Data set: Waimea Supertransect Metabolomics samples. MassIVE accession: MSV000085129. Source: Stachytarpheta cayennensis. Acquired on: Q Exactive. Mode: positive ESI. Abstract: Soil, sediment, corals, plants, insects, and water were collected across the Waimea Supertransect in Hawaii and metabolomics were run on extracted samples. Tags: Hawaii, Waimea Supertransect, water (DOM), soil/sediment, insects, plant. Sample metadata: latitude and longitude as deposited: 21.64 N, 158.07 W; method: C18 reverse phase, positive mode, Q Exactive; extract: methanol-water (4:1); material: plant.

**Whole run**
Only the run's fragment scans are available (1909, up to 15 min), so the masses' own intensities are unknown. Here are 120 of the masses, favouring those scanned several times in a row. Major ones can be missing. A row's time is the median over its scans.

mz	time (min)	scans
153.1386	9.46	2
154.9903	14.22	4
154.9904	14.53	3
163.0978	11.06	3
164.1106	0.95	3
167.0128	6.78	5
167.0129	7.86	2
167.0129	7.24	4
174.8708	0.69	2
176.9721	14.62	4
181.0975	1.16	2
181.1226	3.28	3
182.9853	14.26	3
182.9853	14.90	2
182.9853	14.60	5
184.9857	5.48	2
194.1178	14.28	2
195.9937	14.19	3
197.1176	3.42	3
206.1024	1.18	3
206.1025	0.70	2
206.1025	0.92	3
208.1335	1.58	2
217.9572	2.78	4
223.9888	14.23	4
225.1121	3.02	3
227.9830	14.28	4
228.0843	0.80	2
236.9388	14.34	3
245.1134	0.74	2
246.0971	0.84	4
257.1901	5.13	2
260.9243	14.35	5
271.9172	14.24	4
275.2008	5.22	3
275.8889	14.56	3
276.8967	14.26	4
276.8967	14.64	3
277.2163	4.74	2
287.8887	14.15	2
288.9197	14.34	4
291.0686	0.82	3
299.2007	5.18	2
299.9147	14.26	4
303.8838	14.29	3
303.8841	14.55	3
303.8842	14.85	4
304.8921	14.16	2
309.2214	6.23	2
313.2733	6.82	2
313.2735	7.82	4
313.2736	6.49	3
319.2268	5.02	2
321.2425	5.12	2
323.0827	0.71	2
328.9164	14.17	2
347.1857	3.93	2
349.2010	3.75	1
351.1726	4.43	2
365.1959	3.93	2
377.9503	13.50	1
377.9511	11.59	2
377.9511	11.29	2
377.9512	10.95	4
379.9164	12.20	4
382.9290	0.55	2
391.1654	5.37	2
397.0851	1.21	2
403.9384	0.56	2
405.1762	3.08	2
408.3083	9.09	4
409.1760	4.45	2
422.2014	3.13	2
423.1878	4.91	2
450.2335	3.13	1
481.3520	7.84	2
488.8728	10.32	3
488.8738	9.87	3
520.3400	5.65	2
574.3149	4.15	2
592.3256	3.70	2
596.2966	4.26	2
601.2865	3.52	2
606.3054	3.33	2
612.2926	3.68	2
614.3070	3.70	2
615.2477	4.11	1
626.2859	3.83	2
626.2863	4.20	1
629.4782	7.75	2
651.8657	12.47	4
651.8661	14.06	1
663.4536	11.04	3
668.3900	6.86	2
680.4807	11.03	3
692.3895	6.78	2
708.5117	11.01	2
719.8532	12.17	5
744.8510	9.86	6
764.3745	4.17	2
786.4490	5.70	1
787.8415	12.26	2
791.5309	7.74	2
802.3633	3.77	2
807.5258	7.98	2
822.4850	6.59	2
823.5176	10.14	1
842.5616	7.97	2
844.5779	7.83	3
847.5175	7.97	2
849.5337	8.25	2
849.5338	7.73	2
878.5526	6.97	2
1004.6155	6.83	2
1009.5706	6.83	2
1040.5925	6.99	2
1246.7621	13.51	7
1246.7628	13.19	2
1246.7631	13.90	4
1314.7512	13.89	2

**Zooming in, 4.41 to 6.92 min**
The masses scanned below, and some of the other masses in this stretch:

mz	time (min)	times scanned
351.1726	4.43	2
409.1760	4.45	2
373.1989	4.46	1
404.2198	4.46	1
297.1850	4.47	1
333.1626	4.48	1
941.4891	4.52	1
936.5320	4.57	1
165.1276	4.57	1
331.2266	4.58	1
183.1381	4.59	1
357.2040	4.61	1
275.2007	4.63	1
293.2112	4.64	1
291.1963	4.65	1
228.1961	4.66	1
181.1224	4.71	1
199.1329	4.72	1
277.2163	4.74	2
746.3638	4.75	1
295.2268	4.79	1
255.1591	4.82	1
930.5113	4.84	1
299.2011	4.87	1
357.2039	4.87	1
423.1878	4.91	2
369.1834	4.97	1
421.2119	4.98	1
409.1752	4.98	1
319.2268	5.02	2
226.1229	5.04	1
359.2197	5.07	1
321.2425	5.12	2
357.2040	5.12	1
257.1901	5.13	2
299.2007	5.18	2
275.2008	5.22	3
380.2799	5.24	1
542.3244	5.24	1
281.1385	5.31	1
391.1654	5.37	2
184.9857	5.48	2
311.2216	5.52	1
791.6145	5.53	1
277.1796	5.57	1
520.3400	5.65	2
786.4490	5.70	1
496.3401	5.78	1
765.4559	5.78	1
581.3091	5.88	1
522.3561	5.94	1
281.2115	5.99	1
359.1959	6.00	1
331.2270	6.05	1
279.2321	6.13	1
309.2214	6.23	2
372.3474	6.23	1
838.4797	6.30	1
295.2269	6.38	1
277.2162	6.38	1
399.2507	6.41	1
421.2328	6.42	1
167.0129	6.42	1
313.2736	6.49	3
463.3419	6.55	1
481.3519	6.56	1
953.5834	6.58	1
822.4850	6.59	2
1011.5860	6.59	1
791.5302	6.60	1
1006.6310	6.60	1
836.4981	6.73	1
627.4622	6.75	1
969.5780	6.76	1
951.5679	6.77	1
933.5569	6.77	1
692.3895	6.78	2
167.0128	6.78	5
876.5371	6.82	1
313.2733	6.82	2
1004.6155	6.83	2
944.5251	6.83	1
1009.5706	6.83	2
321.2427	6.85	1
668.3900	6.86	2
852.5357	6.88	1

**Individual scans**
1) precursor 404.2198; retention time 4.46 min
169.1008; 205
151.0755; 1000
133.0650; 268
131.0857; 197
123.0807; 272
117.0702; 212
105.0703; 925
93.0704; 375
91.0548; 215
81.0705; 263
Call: C20H35ClNO5+; most likely C20H31ClO5 as [M+NH4]+. No structure assigned. Another ion of the same compound would help confirm this. Confidence 0.83.
Peak assignments: 81.0705 C6H9+; 91.0548 C7H7+; 93.0704 C7H9+; 105.0703 C8H9+; 117.0702 C9H9+; 123.0807 C8H11O+; 131.0857 C10H11+; 133.0650 C9H9O+; 151.0755 C9H11O2+

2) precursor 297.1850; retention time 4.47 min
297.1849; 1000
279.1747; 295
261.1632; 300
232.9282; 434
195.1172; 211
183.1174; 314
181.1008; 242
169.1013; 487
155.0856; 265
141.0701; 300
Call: The ion is C20H25O2+. Confidence 1.00.
Peak assignments: 141.0701 C11H9+; 155.0856 C12H11+; 169.1013 C13H13+; 183.1174 C14H15+; 195.1172 C15H15+; 279.1747 C20H23O+ loss of H2O; 297.1849 C20H25O2+ (precursor)

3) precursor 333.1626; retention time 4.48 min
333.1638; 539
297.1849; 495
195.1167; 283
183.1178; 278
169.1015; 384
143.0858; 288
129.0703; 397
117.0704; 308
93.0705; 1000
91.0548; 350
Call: Small ions: 169.1015 C13H13+, 143.0858 C11H11+, 129.0703 C10H9+, 117.0704 C9H9+, 93.0705 C7H9+, 91.0548 C7H7+. Commonly read as 91.0548 (benzyl or tropylium), though other structures fit.

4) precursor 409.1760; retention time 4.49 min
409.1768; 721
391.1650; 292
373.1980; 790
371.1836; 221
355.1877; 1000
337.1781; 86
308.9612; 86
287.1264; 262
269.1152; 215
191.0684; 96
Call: Comes out with scan 1, and the two masses fit one molecule, C20H31ClO5, as [M+NH4]+ there and [M+Na]+ here. So this ion is probably C20H31ClNaO5+.

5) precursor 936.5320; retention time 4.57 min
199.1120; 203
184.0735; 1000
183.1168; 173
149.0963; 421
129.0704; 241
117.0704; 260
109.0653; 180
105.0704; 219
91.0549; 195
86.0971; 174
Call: Small ions: 149.0963 C10H13O+, 129.0704 C10H9+, 117.0704 C9H9+, 109.0653 C7H9O+, 105.0704 C8H9+, 91.0549 C7H7+, 86.0971 C5H12N+. Commonly read as 91.0549 (benzyl or tropylium), though other structures fit.

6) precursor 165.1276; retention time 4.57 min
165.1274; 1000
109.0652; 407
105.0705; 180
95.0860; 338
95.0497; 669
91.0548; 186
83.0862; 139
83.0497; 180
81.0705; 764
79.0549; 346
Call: The ion is C11H17O+. Confidence 1.00.
Peak assignments: 79.0549 C6H7+ loss of C5H10O; 81.0705 C6H9+ loss of C5H8O; 83.0497 C5H7O+ loss of C6H10; 83.0862 C6H11+ loss of C5H6O; 91.0548 C7H7+ loss of C4H10O; 95.0497 C6H7O+ loss of C5H10; 95.0860 C7H11+ loss of C4H6O; 105.0705 C8H9+ loss of C3H8O; 109.0652 C7H9O+ loss of C4H8; 165.1274 C11H17O+ (precursor)

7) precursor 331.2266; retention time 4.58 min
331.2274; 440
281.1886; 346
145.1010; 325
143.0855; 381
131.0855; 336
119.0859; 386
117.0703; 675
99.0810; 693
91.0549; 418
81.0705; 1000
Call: The ion is C21H31O3+. Confidence 1.00.
Peak assignments: 81.0705 C6H9+; 91.0549 C7H7+; 99.0810 C6H11O+; 117.0703 C9H9+; 119.0859 C9H11+; 131.0855 C10H11+; 143.0855 C11H11+; 145.1010 C11H13+; 331.2274 C21H31O3+ (precursor)

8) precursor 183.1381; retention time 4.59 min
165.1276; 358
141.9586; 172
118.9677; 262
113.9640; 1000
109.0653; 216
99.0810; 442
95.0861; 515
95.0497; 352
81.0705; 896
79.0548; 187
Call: C11H19O2+; most likely C11H18O2 as [M+H]+. No structure assigned. Confidence 0.70.
Peak assignments: 79.0548 C6H7+; 81.0705 C6H9+; 95.0497 C6H7O+ loss of C5H12O; 95.0861 C7H11+ loss of C4H8O2; 99.0810 C6H11O+ loss of C5H8O; 109.0653 C7H9O+ loss of C4H10O; 165.1276 C11H17O+ loss of H2O

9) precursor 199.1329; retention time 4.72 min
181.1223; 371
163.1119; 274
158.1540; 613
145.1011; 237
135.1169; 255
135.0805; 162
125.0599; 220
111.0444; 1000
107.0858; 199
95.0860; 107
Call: C11H19O3+; most likely C11H18O3 as [M+H]+. No structure assigned. Confidence 0.96.
Peak assignments: 95.0860 C7H11+; 107.0858 C8H11+ loss of C3H8O3; 111.0444 C6H7O2+ loss of C5H12O; 125.0599 C7H9O2+ loss of C4H10O; 135.0805 C9H11O+; 135.1169 C10H15+ loss of CH2O2 + H2O; 145.1011 C11H13+ loss of 3 H2O; 163.1119 C11H15O+ loss of 2 H2O; 181.1223 C11H17O2+ loss of H2O

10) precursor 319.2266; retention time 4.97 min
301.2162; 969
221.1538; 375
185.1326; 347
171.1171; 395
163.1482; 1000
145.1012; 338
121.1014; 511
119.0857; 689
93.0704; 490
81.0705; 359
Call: The ion is C20H31O3+. Confidence 1.00.
Peak assignments: 81.0705 C6H9+; 93.0704 C7H9+; 119.0857 C9H11+; 121.1014 C9H13+; 145.1012 C11H13+; 163.1482 C12H19+; 171.1171 C13H15+; 185.1326 C14H17+; 221.1538 C14H21O2+ loss of C6H10O

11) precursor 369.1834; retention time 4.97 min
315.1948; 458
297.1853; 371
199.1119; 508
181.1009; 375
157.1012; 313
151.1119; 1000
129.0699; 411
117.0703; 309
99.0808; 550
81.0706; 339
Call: Tentative composition C20H30ClO4+. Another ion of the same compound would help confirm this. Confidence 0.60.
Peak assignments: 81.0706 C6H9+; 99.0808 C6H11O+; 117.0703 C9H9+; 129.0699 C10H9+; 151.1119 C10H15O+; 157.1012 C12H13+; 181.1009 C14H13+; 199.1119 C14H15O+; 297.1853 C20H25O2+

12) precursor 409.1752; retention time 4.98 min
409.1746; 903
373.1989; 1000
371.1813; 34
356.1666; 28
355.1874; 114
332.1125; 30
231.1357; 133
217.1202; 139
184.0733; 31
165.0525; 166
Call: C20H31ClNaO5+; most likely C20H31ClO5 as [M+Na]+. No structure assigned. Confidence 0.99.
Peak assignments: 165.0525 C7H10NaO3+; 217.1202 C12H18NaO2+; 231.1357 C13H20NaO2+; 373.1989 C20H30NaO5+ loss of HCl; 409.1746 C20H31ClNaO5+ (precursor)

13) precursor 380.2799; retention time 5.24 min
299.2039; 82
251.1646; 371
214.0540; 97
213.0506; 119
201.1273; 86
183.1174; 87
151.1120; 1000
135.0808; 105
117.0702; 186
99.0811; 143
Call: C22H38NO4+; most likely C22H34O4 as [M+NH4]+. No structure assigned. Confidence 0.90.
Peak assignments: 99.0811 C6H11O+; 117.0702 C9H9+; 135.0808 C9H11O+; 151.1120 C10H15O+; 183.1174 C14H15+; 201.1273 C14H17O+; 251.1646 C15H23O3+

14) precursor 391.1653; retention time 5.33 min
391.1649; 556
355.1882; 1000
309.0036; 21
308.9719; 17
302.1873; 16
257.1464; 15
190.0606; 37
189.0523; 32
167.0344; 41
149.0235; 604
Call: C20H29ClNaO4+; most likely C20H29ClO4 as [M+Na]+. No structure assigned. Confidence 0.98.
Peak assignments: 149.0235 C8H5O3+; 167.0344 C8H7O4+; 355.1882 C20H28NaO4+ loss of HCl; 391.1649 C20H29ClNaO4+ (precursor)

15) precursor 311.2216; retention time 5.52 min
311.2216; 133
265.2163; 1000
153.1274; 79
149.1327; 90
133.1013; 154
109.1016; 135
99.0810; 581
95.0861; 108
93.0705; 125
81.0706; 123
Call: C18H31O4+; most likely C18H30O4 as [M+H]+. No structure assigned. Confidence 0.71.
Peak assignments: 81.0706 C6H9+; 93.0705 C7H9+; 95.0861 C7H11+; 99.0810 C6H11O+; 109.1016 C8H13+; 133.1013 C10H13+; 149.1327 C11H17+; 153.1274 C10H17O+; 265.2163 C17H29O2+ loss of CH2O2; 311.2216 C18H31O4+ (precursor)

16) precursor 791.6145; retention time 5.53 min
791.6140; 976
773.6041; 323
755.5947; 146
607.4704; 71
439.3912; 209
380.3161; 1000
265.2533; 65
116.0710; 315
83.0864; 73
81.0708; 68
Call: Precursor loses 2 H2O to 755.5947. Small ions: 116.0710 C5H10NO2+.

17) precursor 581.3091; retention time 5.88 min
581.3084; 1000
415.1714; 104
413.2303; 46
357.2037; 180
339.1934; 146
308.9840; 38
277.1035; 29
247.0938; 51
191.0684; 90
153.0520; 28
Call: C32H46NaO8+; most likely C32H46O8 as [M+Na]+. No structure assigned.

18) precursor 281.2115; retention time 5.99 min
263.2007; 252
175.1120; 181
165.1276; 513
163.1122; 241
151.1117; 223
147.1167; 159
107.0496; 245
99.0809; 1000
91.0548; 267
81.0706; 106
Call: The ion is C17H29O3+. Confidence 1.00.
Peak assignments: 81.0706 C6H9+; 91.0548 C7H7+; 99.0809 C6H11O+; 107.0496 C7H7O+; 147.1167 C11H15+; 151.1117 C10H15O+; 163.1122 C11H15O+; 165.1276 C11H17O+; 263.2007 C17H27O2+ loss of H2O

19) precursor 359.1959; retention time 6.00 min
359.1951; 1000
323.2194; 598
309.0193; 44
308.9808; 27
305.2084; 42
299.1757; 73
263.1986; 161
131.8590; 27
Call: Precursor loses HCl to 323.2194, C2H4O2 to 299.1757.

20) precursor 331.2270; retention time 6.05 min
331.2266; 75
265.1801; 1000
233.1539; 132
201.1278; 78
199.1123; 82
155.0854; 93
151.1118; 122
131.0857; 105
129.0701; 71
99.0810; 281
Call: The ion is C21H31O3+. Confidence 1.00.
Peak assignments: 99.0810 C6H11O+; 129.0701 C10H9+; 131.0857 C10H11+; 151.1118 C10H15O+; 155.0854 C12H11+; 199.1123 C14H15O+; 201.1278 C14H17O+; 233.1539 C15H21O2+ loss of C6H10O; 265.1801 C16H25O3+ loss of C5H6; 331.2266 C21H31O3+ (precursor)

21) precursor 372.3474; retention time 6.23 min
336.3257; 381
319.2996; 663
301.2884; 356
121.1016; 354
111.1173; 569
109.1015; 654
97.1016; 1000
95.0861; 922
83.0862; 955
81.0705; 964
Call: The ion is C22H46NO3+. Confidence 1.00.
Peak assignments: 81.0705 C6H9+; 83.0862 C6H11+; 95.0861 C7H11+; 97.1016 C7H13+; 109.1015 C8H13+; 111.1173 C8H15+; 121.1016 C9H13+

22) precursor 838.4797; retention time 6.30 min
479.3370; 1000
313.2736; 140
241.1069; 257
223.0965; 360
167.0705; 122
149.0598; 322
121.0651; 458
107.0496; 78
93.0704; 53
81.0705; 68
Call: Small ions: 121.0651 C8H9O+, 107.0496 C7H7O+, 93.0704 C7H9+, 81.0705 C6H9+.

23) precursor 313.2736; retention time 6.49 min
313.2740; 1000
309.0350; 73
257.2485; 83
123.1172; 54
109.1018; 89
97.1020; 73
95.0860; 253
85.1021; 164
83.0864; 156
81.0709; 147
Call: Likely the lipid MG 16:0 (C19H38O4, [M+H-H2O]+). Confidence 0.80.
Peak assignments: 81.0709 C6H9+; 83.0864 C6H11+; 85.1021 C6H13+; 95.0860 C7H11+; 97.1020 C7H13+; 109.1018 C8H13+; 123.1172 C9H15+; 257.2485 C16H33O2+ loss of C3H4O; 313.2740 C19H37O3+ (precursor)

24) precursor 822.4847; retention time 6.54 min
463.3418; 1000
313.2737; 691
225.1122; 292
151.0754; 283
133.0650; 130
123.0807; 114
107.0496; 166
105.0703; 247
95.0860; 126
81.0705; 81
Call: Tentative composition C40H72NO16+. Another ion of the same compound would help confirm this.

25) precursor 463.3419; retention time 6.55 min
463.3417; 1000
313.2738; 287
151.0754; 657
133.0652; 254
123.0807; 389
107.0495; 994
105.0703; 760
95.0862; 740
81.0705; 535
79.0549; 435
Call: The ion is C28H47O5+. Confidence 0.92.
Peak assignments: 79.0549 C6H7+; 81.0705 C6H9+; 95.0862 C7H11+; 105.0703 C8H9+; 107.0495 C7H7O+; 123.0807 C8H11O+; 133.0652 C9H9O+; 151.0754 C9H11O2+; 463.3417 C28H47O5+ (precursor)

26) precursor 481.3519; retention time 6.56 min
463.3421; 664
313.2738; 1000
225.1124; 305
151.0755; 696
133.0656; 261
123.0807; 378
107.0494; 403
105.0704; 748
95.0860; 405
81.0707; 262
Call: Tentative composition C28H49O6+. Confidence 0.86.
Peak assignments: 81.0707 C6H9+; 95.0860 C7H11+; 105.0704 C8H9+; 107.0494 C7H7O+; 123.0807 C8H11O+; 133.0656 C9H9O+; 151.0755 C9H11O2+; 225.1124 C12H17O4+; 463.3421 C28H47O5+ loss of H2O

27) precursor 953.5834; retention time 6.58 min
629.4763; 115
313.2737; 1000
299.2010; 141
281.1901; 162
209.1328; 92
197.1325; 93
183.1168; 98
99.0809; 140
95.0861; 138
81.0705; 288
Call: Small ions: 99.0809 C6H11O+, 95.0861 C7H11+, 81.0705 C6H9+.

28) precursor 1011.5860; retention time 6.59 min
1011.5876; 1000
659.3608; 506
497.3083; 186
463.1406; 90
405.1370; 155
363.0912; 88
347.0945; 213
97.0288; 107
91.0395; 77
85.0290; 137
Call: Small ions: 97.0288 C5H5O2+, 91.0395 C3H7O3+, 85.0290 C4H5O2+.

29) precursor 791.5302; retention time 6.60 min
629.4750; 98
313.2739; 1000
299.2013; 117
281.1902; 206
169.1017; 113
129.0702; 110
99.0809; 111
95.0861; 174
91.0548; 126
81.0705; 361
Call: Small ions: 169.1017 C13H13+, 129.0702 C10H9+, 99.0809 C6H11O+, 95.0861 C7H11+, 91.0548 C7H7+, 81.0705 C6H9+.

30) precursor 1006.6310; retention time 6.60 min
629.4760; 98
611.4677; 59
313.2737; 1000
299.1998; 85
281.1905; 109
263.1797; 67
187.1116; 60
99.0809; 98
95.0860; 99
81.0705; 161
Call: Small ions: 99.0809 C6H11O+, 95.0860 C7H11+, 81.0705 C6H9+.

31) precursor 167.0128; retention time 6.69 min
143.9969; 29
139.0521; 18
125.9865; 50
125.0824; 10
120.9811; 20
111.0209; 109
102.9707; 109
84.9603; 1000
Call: Probably not a sample metabolite as such: calcium adduct ion, CaC5H7N2O2+. Confidence 0.89.

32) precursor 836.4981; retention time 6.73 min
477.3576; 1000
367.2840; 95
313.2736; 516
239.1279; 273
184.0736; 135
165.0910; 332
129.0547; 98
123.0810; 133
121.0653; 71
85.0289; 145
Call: Small ions: 129.0547 C6H9O3+, 123.0810 C8H11O+, 121.0653 C8H9O+, 85.0289 C4H5O2+.

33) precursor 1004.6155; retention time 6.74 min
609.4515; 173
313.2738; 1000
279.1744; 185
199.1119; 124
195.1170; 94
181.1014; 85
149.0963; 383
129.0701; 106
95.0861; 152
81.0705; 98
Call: Small ions: 149.0963 C10H13O+, 129.0701 C10H9+, 95.0861 C7H11+, 81.0705 C6H9+.

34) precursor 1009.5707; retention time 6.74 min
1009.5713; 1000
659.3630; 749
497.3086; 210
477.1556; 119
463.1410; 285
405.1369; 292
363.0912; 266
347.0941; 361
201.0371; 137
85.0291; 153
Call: Small ions: 85.0291 C4H5O2+.

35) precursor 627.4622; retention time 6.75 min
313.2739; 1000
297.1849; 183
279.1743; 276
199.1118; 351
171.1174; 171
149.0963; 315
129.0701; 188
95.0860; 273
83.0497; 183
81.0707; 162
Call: Tentative composition C39H63O6+. Confidence 0.53.
Peak assignments: 81.0707 C6H9+; 83.0497 C5H7O+; 95.0860 C7H11+; 129.0701 C10H9+; 149.0963 C10H13O+; 171.1174 C13H15+; 199.1118 C14H15O+; 313.2739 C19H37O3+

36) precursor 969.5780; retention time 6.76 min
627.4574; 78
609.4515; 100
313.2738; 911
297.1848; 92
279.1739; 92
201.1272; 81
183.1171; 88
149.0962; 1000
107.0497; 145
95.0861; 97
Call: Small ions: 107.0497 C7H7O+, 95.0861 C7H11+.

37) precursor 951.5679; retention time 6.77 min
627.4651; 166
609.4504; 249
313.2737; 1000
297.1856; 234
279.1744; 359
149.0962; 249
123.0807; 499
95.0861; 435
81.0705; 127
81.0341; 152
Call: Precursor loses C12H20O10 to 627.4651. Small ions: 149.0962 C10H13O+, 123.0807 C8H11O+, 95.0861 C7H11+, 81.0705 C6H9+, 81.0341 C5H5O+.

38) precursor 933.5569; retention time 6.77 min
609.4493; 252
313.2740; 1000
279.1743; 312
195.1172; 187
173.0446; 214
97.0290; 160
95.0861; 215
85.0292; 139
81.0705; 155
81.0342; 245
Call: Small ions: 97.0290 C5H5O2+, 95.0861 C7H11+, 85.0292 C4H5O2+, 81.0705 C6H9+, 81.0342 C5H5O+.

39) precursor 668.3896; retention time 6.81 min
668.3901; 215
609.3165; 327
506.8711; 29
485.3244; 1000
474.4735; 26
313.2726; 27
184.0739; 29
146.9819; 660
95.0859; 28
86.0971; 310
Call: Tentative composition C33H60NNaO9P+.
Peak assignments: 86.0971 C5H12N+; 146.9819 C2H5NaO4P+; 668.3901 C33H60NNaO9P+ (precursor)

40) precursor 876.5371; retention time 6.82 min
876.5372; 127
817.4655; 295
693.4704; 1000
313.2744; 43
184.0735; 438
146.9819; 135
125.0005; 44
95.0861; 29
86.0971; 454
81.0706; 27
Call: Likely the lipid PC 38:6;O3 (C46H80NO11P, [M+Na]+). Confidence 0.75.
Peak assignments: 86.0971 C5H12N+; 146.9819 C2H5NaO4P+; 313.2744 C19H37O3+; 817.4655 C43H71NaO11P+ loss of C3H9N; 876.5372 C46H80NNaO11P+ (precursor)

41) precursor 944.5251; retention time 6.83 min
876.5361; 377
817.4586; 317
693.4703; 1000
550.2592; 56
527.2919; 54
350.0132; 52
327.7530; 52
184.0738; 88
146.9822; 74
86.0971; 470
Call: Small ions: 86.0971 C5H12N+.

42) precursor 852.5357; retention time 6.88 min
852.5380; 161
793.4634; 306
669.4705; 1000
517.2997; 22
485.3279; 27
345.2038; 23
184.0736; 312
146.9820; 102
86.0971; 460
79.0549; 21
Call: Precursor loses C3H9N to 793.4634. Small ions: 86.0971 C5H12N+.

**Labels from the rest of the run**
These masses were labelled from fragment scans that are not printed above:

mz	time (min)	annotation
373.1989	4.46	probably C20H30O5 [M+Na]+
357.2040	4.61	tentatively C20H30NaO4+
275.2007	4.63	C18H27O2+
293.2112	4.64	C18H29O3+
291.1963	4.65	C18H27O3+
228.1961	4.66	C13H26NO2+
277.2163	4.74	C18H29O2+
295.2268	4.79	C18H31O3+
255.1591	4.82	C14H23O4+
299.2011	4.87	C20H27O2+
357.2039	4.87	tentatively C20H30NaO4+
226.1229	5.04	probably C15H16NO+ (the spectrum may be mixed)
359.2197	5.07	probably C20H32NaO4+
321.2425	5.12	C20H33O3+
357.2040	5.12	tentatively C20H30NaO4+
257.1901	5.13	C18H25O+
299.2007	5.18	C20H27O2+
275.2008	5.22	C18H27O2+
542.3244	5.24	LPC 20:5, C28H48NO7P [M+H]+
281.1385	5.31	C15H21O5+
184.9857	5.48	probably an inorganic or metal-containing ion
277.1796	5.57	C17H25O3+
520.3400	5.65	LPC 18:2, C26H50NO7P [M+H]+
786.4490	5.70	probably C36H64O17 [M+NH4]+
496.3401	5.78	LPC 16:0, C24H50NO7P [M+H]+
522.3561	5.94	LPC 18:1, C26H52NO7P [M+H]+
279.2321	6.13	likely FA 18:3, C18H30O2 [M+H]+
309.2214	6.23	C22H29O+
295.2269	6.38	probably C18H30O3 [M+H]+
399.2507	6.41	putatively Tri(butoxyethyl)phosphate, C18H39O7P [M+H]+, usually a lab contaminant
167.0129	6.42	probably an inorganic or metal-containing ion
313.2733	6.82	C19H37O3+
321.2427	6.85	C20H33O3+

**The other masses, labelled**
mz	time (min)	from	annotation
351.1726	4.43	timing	probably [M+H-2H2O]+ of the molecule that gives 404.2198 (C20H31ClO5)
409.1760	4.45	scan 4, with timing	probably [M+Na]+ of the molecule that gives 404.2198 (C20H31ClO5)
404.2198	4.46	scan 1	probably C20H31ClO5 [M+NH4]+
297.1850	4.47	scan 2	C20H25O2+
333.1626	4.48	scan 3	no label
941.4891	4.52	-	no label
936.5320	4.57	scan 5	no label
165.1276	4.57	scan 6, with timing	probably [M+H-H2O]+ of the molecule that gives 183.1381 (C11H18O2)
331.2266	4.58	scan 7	C21H31O3+
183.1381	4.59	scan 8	probably C11H18O2 [M+H]+
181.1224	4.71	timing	probably [M+H-H2O]+ of the molecule that gives 199.1329 (C11H18O3)
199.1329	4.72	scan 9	probably C11H18O3 [M+H]+
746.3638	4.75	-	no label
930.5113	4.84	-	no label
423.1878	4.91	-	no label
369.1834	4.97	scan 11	tentatively C20H30ClO4+
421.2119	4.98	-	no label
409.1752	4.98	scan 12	probably C20H31ClO5 [M+Na]+
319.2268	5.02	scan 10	C20H31O3+
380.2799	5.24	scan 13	probably C22H34O4 [M+NH4]+
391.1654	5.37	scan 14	probably C20H29ClO4 [M+Na]+
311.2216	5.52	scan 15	probably C18H30O4 [M+H]+
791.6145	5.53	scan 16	no label
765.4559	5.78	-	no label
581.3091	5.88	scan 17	probably C32H46O8 [M+Na]+
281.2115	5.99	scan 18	C17H29O3+
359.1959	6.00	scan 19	no label
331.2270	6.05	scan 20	C21H31O3+
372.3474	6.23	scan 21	C22H46NO3+
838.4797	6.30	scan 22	no label
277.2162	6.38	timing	probably [M+H-H2O]+ of the molecule that gives 295.2269 (C18H30O3)
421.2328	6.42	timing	probably [M+Na]+ of the molecule that gives 399.2507 (putatively Tri(butoxyethyl)phosphate), usually a lab contaminant
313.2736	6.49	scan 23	likely MG 16:0, C19H38O4 [M+H-H2O]+
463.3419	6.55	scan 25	C28H47O5+
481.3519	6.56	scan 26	tentatively C28H49O6+
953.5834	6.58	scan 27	no label
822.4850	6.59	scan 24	tentatively C40H72NO16+
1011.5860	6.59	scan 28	no label
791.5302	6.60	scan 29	no label
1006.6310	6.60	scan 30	no label
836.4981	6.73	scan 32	no label
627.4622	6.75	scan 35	tentatively C39H63O6+
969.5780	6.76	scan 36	no label
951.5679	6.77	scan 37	no label
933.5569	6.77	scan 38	no label
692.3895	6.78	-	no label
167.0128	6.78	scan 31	probably a calcium adduct ion
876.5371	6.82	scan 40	likely PC 38:6;O3, C46H80NO11P [M+Na]+
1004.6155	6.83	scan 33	no label
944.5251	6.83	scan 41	no label
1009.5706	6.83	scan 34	no label
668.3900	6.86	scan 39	tentatively C33H60NNaO9P+
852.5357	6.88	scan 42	no label

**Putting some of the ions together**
- At 4.46 min, 3 masses probably come from one molecule, C20H31ClO5: 404.2198 [M+NH4]+, 409.1760 [M+Na]+ and 351.1726 [M+H-2H2O]+.
- At 4.59 min, 2 masses probably come from one molecule, C11H18O2: 183.1381 [M+H]+ and 165.1276 [M+H-H2O]+.
- At 4.72 min, 2 masses probably come from one molecule, C11H18O3: 199.1329 [M+H]+ and 181.1224 [M+H-H2O]+.
- At 6.38 min, 2 masses probably come from one molecule, C18H30O3: 295.2269 [M+H]+ and 277.2162 [M+H-H2O]+.
- At 6.41 min, 2 masses probably come from one molecule, putatively Tri(butoxyethyl)phosphate (C18H39O7P), usually a lab contaminant: 399.2507 [M+H]+ and 421.2328 [M+Na]+.